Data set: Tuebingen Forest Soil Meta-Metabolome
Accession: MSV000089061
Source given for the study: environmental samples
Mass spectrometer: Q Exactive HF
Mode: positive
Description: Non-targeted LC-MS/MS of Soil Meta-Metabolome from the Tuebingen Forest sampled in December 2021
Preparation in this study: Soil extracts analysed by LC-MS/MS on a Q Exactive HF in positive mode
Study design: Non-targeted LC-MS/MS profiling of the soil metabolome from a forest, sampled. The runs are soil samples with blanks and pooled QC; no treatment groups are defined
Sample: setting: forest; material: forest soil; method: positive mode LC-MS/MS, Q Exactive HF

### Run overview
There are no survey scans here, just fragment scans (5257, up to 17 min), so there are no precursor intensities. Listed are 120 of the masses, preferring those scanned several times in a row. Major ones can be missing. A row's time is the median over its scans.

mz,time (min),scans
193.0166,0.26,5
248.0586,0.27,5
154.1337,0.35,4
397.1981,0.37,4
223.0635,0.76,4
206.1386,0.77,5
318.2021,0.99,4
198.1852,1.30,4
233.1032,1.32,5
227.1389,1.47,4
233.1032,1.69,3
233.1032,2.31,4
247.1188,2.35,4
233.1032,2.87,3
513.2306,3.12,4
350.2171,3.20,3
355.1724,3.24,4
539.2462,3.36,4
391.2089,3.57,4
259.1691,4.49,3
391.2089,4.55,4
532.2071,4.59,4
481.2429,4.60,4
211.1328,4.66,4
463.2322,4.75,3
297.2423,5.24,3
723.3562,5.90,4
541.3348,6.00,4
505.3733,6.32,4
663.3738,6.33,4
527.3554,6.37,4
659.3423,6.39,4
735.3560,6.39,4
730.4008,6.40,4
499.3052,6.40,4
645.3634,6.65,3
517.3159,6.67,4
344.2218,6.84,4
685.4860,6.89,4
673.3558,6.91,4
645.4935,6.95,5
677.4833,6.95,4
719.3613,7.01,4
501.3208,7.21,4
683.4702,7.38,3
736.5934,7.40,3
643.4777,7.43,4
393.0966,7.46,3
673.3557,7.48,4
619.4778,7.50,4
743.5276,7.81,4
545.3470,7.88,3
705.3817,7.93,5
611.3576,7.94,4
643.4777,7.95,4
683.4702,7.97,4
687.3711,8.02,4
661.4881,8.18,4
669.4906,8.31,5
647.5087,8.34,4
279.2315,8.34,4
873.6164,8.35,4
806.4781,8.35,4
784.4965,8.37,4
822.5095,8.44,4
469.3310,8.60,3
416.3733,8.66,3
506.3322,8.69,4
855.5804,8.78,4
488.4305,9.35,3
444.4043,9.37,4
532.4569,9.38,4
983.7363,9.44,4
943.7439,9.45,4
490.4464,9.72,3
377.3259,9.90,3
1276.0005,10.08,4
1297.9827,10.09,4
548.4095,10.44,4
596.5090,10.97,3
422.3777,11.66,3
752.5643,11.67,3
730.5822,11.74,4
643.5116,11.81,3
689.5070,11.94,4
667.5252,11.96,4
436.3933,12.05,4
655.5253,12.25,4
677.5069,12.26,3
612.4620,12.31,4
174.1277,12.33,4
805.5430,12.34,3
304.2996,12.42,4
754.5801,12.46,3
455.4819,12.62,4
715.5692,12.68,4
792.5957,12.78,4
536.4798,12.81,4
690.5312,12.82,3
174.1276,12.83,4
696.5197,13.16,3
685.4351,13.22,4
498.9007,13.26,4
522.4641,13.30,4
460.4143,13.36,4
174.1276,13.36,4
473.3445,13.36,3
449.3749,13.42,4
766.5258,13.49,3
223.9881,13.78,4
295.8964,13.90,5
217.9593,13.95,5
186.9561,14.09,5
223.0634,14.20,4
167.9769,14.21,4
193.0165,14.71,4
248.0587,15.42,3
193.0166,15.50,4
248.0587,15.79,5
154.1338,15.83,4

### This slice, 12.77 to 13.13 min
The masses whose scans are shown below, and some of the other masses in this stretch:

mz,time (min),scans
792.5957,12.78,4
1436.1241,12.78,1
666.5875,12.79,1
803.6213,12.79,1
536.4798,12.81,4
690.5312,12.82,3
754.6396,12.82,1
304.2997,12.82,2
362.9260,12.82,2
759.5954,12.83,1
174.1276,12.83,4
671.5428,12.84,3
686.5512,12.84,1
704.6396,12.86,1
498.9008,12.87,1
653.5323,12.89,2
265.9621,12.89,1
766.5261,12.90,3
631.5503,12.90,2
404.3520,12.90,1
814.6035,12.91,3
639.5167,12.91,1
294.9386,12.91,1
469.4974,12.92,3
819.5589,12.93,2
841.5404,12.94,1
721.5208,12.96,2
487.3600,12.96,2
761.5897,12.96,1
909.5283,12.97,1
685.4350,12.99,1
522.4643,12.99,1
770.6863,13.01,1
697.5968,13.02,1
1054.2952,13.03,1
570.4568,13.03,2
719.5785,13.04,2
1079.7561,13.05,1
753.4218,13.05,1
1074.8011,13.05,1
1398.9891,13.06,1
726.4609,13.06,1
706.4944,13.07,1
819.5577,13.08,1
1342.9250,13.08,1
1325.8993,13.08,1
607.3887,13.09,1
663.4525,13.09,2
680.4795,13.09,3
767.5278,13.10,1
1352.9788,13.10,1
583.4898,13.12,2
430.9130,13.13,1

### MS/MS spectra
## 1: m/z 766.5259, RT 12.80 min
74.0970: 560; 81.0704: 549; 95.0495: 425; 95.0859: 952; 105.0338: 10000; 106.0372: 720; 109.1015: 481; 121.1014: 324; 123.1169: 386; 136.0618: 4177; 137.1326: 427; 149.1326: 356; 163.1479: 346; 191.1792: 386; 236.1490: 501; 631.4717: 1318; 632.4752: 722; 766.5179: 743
By mass alone: 136.0618 C5H6N5+, 95.0859 C7H11+.

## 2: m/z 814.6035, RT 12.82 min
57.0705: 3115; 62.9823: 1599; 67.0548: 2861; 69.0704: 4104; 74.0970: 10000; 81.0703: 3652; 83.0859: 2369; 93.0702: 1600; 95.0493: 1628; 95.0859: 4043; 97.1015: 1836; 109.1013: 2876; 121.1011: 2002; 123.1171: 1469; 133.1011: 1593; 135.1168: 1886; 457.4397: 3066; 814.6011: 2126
By mass alone: 109.1013 C8H13+, 97.1015 C7H13+, 95.0859 C7H11+, 95.0493 C6H7O+, 93.0702 C7H9+, 83.0859 C6H11+, 81.0703 C6H9+, 74.0970 C4H12N+, 67.0548 C5H7+.

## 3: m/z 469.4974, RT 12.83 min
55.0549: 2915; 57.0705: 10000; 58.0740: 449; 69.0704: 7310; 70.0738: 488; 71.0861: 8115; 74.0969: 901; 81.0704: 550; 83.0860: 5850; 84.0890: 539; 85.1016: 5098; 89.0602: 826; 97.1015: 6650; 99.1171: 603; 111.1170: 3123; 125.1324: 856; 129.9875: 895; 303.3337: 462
C31H65O2+; most likely C31H64O2 as [M+H]+. No structure assigned. Estimated probability 0.82.
Structure candidates for C31H64O2 [M+H]+, most likely first:
  hentriacontane-1,16-diol, CCCCCCCCCCCCCCCC(O)CCCCCCCCCCCCCCCO: 0.08
  OCCCCCCCCCCCCCCCCCCCCCCCCCCCCCCCO (in silico): 0.07
  not listed: 0.85
Peak formulas, by exact mass:
  55.0549 C4H7+
  57.0705 C4H9+
  69.0704 C5H9+
  71.0861 C5H11+
  81.0704 C6H9+
  83.0860 C6H11+
  85.1016 C6H13+
  97.1015 C7H13+
  99.1171 C7H15+
  111.1170 C8H15+
  125.1324 C9H17+

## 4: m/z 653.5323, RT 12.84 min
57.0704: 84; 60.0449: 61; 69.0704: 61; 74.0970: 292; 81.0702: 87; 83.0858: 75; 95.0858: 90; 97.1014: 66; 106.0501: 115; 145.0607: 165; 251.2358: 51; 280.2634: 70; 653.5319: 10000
By mass alone: 145.0607 C5H9N2O3+, 106.0501 C3H8NO3+, 97.1014 C7H13+, 95.0858 C7H11+, 83.0858 C6H11+, 81.0702 C6H9+, 74.0970 C4H12N+, 69.0704 C5H9+, 60.0449 C2H6NO+, 57.0704 C4H9+.

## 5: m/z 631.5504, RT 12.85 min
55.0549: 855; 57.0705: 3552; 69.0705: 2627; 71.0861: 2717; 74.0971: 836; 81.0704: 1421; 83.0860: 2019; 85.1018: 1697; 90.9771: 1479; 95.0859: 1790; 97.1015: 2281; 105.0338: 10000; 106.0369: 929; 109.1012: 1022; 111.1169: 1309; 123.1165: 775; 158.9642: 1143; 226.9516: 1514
By mass alone: 111.1169 C8H15+, 109.1012 C8H13+, 97.1015 C7H13+, 95.0859 C7H11+, 83.0860 C6H11+, 81.0704 C6H9+.

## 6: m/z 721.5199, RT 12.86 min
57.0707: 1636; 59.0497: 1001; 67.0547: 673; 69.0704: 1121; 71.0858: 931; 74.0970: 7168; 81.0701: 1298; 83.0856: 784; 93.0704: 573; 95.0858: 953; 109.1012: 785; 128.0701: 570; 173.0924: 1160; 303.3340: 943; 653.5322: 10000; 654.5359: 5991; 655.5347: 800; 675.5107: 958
By mass alone: 173.0924 C7H13N2O3+, 109.1012 C8H13+, 95.0858 C7H11+, 93.0704 C7H9+, 83.0856 C6H11+, 81.0701 C6H9+, 71.0858 C5H11+, 69.0704 C5H9+, 67.0547 C5H7+.

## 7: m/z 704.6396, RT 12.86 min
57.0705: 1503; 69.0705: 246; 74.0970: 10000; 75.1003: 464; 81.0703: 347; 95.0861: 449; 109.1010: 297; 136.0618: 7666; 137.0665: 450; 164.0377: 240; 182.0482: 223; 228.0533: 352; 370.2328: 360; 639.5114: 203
Best ion formula, uncertain: C41H86NO7+. Another ion of the same compound would help confirm this. Estimated probability 0.54.
Peak formulas, by exact mass:
  57.0705 C4H9+
  74.0970 C4H12N+
  95.0861 C7H11+

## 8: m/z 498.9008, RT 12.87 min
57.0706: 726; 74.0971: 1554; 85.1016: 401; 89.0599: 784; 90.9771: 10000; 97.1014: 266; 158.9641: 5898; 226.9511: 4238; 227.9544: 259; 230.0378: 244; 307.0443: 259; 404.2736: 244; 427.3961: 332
Likely salt cluster ion. Estimated probability 0.96.

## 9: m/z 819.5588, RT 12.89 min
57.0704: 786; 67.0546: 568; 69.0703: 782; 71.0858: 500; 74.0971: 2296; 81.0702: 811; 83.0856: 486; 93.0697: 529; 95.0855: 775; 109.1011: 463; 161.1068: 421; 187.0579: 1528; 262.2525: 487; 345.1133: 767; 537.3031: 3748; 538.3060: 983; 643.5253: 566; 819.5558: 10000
By mass alone: 109.1011 C8H13+, 95.0855 C7H11+, 93.0697 C7H9+, 83.0856 C6H11+, 81.0702 C6H9+, 71.0858 C5H11+, 69.0703 C5H9+, 67.0546 C5H7+, 57.0704 C4H9+.

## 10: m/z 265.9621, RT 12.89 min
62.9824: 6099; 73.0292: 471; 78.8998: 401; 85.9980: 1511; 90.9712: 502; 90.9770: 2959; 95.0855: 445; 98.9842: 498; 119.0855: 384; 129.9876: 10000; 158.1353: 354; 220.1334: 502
Likely inorganic or metal-containing ion. Estimated probability 0.80.

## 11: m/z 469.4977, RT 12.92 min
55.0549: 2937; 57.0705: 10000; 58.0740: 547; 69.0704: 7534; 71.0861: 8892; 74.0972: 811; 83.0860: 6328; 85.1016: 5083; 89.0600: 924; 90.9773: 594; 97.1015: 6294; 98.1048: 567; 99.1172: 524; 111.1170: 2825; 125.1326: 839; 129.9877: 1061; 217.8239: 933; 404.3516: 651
C31H65O2+; most likely C31H64O2 as [M+H]+. No structure assigned. Estimated probability 0.82. Class: Fatty Acyls.
Structure candidates for C31H64O2 [M+H]+, most likely first:
  hentriacontane-1,16-diol, CCCCCCCCCCCCCCCC(O)CCCCCCCCCCCCCCCO: 0.08
  OCCCCCCCCCCCCCCCCCCCCCCCCCCCCCCCO (in silico): 0.07
  not listed: 0.85
Peak formulas, by exact mass:
  55.0549 C4H7+
  57.0705 C4H9+
  69.0704 C5H9+
  71.0861 C5H11+
  83.0860 C6H11+
  85.1016 C6H13+
  97.1015 C7H13+
  99.1172 C7H15+
  111.1170 C8H15+
  125.1326 C9H17+

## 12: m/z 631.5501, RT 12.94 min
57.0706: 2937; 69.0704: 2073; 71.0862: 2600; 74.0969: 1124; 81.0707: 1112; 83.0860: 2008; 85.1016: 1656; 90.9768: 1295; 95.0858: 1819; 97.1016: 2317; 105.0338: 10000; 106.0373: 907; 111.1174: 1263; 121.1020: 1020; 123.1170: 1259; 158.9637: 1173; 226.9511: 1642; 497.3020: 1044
By mass alone: 111.1174 C8H15+, 97.1016 C7H13+, 95.0858 C7H11+, 85.1016 C6H13+, 83.0860 C6H11+, 74.0969 C4H12N+.

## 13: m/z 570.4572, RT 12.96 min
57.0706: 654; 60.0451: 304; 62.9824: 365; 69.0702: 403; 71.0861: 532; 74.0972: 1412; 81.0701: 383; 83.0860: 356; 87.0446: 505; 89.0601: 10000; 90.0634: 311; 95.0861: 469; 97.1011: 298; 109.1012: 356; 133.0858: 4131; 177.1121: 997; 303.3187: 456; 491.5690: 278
Best ion formula, uncertain: C29H64NO9+. Estimated probability 0.83.
Structure candidates for C29H60O9 [M+NH4]+, most likely first:
  CCCCCCCCCCCCCOCCOCCOCCOCCOCCOCCOCCOCCO: 0.19
  not listed: 0.81
Peak formulas, by exact mass:
  57.0706 C4H9+
  69.0702 C5H9+
  71.0861 C5H11+
  87.0446 C4H7O2+
  89.0601 C4H9O2+
  95.0861 C7H11+
  177.1121 C8H17O4+

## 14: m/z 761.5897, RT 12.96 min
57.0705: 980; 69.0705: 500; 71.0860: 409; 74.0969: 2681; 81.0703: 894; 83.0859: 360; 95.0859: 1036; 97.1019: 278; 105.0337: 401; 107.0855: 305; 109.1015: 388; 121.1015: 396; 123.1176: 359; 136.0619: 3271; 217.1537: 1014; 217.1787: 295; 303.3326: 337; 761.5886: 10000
By mass alone: 136.0619 C5H6N5+, 109.1015 C8H13+, 107.0855 C8H11+, 95.0859 C7H11+, 83.0859 C6H11+, 81.0703 C6H9+, 74.0969 C4H12N+, 71.0860 C5H11+.

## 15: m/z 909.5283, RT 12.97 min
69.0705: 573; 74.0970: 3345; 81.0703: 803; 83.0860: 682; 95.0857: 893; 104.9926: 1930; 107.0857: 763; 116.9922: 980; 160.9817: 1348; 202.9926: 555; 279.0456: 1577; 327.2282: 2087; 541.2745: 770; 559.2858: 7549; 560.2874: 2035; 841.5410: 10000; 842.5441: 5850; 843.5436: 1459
By mass alone: 107.0857 C8H11+, 95.0857 C7H11+, 83.0860 C6H11+, 81.0703 C6H9+, 74.0970 C4H12N+.

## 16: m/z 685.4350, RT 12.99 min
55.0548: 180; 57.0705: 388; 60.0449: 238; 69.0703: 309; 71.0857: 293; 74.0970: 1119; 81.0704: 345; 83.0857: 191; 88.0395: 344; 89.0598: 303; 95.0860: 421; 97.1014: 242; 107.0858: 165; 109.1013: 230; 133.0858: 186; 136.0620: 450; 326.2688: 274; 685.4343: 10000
Ion formula C42H63NaO4P+; adduct and structure open. Another ion of the same compound would help confirm this.

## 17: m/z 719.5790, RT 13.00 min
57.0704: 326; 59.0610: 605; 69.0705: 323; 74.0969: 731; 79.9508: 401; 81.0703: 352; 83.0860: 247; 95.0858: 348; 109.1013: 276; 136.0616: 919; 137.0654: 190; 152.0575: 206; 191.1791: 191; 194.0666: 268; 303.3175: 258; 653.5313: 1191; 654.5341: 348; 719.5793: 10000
By mass alone: 136.0616 C5H6N5+, 109.1013 C8H13+, 95.0858 C7H11+, 83.0860 C6H11+, 81.0703 C6H9+, 74.0969 C4H12N+.

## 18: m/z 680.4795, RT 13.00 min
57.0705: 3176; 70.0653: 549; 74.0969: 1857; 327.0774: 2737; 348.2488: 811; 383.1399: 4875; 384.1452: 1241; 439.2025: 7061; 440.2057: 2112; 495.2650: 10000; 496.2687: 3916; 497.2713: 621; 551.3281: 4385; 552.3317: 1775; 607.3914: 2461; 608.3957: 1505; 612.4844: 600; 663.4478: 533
[M+NH4]+ of C42H63O4P, probably Tris(2,4-di-tert-butylphenyl)phosphate, CC(C)(C)c1ccc(OP(=O)(Oc2ccc(C(C)(C)C)cc2C(C)(C)C)Oc2ccc(C(C)(C)C)cc2C(C)(C)C)c(C(C)(C)C)c1. Estimated probability 0.83.
Structure candidates for C42H63O4P [M+NH4]+, most likely first:
  Tris(2,4-di-tert-butylphenyl)phosphate, CC(C)(C)c1ccc(OP(=O)(Oc2ccc(C(C)(C)C)cc2C(C)(C)C)Oc2ccc(C(C)(C)C)cc2C(C)(C)C)c(C(C)(C)C)c1: 0.83
  not listed: 0.17
Peak formulas, by exact mass:
  57.0705 C4H9+ from *C(C)(C)C
  327.0774 C18H16O4P+
  383.1399 C22H24O4P+
  439.2025 C26H32O4P+
  495.2650 C30H40O4P+
  551.3281 C34H48O4P+
  607.3914 C38H56O4P+ (loss of C4H11N)

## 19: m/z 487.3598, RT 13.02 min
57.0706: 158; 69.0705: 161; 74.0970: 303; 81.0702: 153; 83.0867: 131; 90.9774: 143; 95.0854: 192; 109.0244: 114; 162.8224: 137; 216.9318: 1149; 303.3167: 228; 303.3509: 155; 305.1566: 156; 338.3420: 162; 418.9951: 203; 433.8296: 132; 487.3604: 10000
Ion formula C25H52NaO7+; adduct and structure open. Another ion of the same compound would help confirm this.

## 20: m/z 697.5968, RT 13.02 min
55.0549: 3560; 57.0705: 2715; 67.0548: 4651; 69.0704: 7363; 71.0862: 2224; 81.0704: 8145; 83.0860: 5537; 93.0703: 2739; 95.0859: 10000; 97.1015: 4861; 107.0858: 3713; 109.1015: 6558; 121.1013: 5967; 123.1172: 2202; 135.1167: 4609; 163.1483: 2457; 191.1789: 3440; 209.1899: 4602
By mass alone: 163.1483 C12H19+, 109.1015 C8H13+, 107.0858 C8H11+, 97.1015 C7H13+, 95.0859 C7H11+, 93.0703 C7H9+, 83.0860 C6H11+, 81.0704 C6H9+.

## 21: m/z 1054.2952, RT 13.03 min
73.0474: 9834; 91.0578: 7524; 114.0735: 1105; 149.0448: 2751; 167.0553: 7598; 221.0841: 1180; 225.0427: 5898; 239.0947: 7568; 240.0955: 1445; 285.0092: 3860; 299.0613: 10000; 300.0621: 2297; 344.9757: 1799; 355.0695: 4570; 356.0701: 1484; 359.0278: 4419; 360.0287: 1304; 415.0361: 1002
Likely siloxane background ion. Estimated probability 0.95.

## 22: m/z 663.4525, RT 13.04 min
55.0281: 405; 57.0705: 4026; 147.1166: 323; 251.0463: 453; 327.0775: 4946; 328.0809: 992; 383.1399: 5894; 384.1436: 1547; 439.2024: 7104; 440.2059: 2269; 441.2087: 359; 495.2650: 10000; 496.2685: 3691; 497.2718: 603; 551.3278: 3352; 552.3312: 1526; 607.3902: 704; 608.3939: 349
Likely Tris(2,4-di-tert-butylphenyl)phosphate, CC(C)(C)c1ccc(OP(=O)(Oc2ccc(C(C)(C)C)cc2C(C)(C)C)Oc2ccc(C(C)(C)C)cc2C(C)(C)C)c(C(C)(C)C)c1 or a close isomer (C42H63O4P, [M+H]+). Estimated probability 0.77.
Structure candidates for C42H63O4P [M+H]+, most likely first:
  Tris(2,4-di-tert-butylphenyl)phosphate, CC(C)(C)c1ccc(OP(=O)(Oc2ccc(C(C)(C)C)cc2C(C)(C)C)Oc2ccc(C(C)(C)C)cc2C(C)(C)C)c(C(C)(C)C)c1: 0.45
  not listed: 0.55
Peak formulas, by exact mass:
  57.0705 C4H9+
  251.0463 C12H12O4P+
  327.0775 C18H16O4P+
  383.1399 C22H24O4P+
  439.2024 C26H32O4P+
  495.2650 C30H40O4P+
  551.3278 C34H48O4P+
  607.3902 C38H56O4P+ (loss of C4H8)

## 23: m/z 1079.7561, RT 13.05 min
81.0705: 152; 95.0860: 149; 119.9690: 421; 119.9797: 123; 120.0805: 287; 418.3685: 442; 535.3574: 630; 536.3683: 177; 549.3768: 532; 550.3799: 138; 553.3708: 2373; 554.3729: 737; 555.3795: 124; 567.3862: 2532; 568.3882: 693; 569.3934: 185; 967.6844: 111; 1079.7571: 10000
By mass alone: 120.0805 C8H10N+, 95.0860 C7H11+.

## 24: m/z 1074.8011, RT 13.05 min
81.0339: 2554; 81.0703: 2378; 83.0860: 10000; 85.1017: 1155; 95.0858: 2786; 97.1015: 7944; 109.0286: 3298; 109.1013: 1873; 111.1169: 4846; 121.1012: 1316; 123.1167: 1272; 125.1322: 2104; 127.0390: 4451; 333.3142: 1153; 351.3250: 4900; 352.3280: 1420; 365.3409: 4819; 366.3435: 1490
By mass alone: 127.0390 C6H7O3+, 125.1322 C9H17+, 111.1169 C8H15+, 109.1013 C8H13+, 109.0286 C6H5O2+, 97.1015 C7H13+, 95.0858 C7H11+, 85.1017 C6H13+, 83.0860 C6H11+, 81.0703 C6H9+, 81.0339 C5H5O+.

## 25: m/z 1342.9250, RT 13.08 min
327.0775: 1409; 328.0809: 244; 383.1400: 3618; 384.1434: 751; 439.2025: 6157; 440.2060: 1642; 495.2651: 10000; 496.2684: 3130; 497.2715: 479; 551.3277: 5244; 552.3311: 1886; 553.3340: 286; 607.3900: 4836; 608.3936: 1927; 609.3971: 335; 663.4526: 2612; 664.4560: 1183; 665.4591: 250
Appears at about the same time as scan 18, and the two masses fit one molecule, C42H63O4P, as [M+NH4]+ there and [2M+NH4]+ here. The ion is then C84H130NO8P2+.

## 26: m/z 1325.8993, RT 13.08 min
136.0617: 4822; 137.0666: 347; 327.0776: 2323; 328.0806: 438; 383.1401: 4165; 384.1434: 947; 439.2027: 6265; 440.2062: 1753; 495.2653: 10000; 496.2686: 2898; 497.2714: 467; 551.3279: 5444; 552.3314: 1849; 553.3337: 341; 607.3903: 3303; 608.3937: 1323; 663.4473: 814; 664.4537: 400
Appears at about the same time as scan 18, and together they fit one molecule, C42H63O4P, as [M+NH4]+ there and [2M+H]+ here. [2M+H]+ of C42H63O4P, probably Tris(2,4-di-tert-butylphenyl)phosphate, CC(C)(C)c1ccc(OP(=O)(Oc2ccc(C(C)(C)C)cc2C(C)(C)C)Oc2ccc(C(C)(C)C)cc2C(C)(C)C)c(C(C)(C)C)c1. Estimated probability 0.77. Class: Organic phosphoric acids and derivatives. Another ion of the same compound would help confirm this.
Peak formulas, by exact mass:
  327.0776 C18H16O4P+
  383.1401 C22H24O4P+
  439.2027 C26H32O4P+

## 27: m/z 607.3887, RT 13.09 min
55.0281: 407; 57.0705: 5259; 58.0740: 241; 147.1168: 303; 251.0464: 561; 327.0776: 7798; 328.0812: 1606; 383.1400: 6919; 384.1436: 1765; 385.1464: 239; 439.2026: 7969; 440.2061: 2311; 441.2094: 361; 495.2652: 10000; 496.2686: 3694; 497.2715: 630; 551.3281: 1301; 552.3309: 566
C38H56O4P+; most likely C38H55O4P as [M+H]+. No structure assigned. Estimated probability 0.82.
Structure candidates for C38H55O4P [M+H]+, most likely first:
  CC(C)(C)c1ccc(OP(=O)(Oc2ccc(C(C)(C)C)cc2C(C)(C)C)Oc2ccc(C(C)(C)C)cc2C(C)(C)C)cc1 (in silico): 0.20
  not listed: 0.80
Peak formulas, by exact mass:
  57.0705 C4H9+
  251.0464 C12H12O4P+
  327.0776 C18H16O4P+
  383.1400 C22H24O4P+
  439.2026 C26H32O4P+
  495.2652 C30H40O4P+
  551.3281 C34H48O4P+ (loss of C4H8)

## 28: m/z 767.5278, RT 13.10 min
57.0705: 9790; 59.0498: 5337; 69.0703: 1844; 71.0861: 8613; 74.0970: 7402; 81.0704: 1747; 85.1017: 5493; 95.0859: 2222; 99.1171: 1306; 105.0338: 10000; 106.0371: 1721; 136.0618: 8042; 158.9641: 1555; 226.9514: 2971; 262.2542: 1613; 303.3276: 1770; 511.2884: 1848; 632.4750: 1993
By mass alone: 136.0618 C5H6N5+, 99.1171 C7H15+, 95.0859 C7H11+, 81.0704 C6H9+, 69.0703 C5H9+.

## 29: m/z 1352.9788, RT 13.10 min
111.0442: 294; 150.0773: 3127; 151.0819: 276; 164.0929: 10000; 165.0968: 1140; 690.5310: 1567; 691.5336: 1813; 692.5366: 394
By mass alone: 164.0929 C7H10N5+, 150.0773 C6H8N5+.

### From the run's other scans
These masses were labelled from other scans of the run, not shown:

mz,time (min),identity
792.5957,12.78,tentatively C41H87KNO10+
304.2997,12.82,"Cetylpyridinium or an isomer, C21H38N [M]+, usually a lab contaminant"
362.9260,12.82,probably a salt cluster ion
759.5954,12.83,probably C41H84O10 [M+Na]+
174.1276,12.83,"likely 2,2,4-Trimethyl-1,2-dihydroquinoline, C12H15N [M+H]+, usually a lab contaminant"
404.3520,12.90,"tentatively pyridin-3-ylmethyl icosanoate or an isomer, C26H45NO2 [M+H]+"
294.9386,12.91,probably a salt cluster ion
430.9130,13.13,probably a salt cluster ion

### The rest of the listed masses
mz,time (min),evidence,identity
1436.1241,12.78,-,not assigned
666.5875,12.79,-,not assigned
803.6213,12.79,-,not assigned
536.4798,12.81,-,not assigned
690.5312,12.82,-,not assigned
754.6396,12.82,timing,probably [M+NH4]+ of the molecule that gives 759.5954 (C41H84O10)
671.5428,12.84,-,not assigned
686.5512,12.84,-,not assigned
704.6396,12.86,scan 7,tentatively C41H86NO7+
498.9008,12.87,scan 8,probably a salt cluster ion
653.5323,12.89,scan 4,not assigned
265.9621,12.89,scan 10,probably an inorganic or metal-containing ion
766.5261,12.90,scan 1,not assigned
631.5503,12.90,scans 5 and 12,not assigned
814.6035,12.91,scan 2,not assigned
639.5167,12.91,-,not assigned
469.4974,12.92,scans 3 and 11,probably C31H64O2 [M+H]+
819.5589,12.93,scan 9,not assigned
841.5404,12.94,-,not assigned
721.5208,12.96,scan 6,not assigned
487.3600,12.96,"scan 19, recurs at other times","probably C25H52NaO7+ (perhaps background, or a peak's tail)"
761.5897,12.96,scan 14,not assigned
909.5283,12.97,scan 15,not assigned
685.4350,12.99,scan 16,probably C42H63NaO4P+
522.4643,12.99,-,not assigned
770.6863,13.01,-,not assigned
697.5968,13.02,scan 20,not assigned
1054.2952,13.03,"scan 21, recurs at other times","probably a siloxane background ion (perhaps background, or a peak's tail)"
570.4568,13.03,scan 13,tentatively C29H64NO9+
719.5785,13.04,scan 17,not assigned
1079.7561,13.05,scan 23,not assigned
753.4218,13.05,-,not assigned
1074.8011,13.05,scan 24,not assigned
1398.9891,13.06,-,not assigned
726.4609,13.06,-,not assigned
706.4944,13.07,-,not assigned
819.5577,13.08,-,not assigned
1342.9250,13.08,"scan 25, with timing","probably [2M+NH4]+ of the molecule that gives 680.4795 (likely Tris(2,4-di-tert-butylphenyl)phosphate), usually a lab contaminant"
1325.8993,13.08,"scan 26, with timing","probably [2M+H]+ of the molecule that gives 680.4795 (likely Tris(2,4-di-tert-butylphenyl)phosphate), usually a lab contaminant"
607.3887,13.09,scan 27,probably C38H55O4P [M+H]+
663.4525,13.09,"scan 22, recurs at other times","likely Tris(2,4-di-tert-butylphenyl)phosphate or an isomer, C42H63O4P [M+H]+, usually a lab contaminant (perhaps background, or a peak's tail)"
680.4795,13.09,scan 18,"likely Tris(2,4-di-tert-butylphenyl)phosphate, C42H63O4P [M+NH4]+, usually a lab contaminant"
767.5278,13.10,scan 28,not assigned
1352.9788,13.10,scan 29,not assigned
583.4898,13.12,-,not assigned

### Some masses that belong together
- At 12.83 min, 2 masses probably come from one molecule, C41H84O10: 759.5954 [M+Na]+ and 754.6396 [M+NH4]+.
- At 13.09 min, 3 masses probably come from one molecule, likely Tris(2,4-di-tert-butylphenyl)phosphate (C42H63O4P), usually a lab contaminant: 680.4795 [M+NH4]+, 1325.8993 [2M+H]+ and 1342.9250 [2M+NH4]+.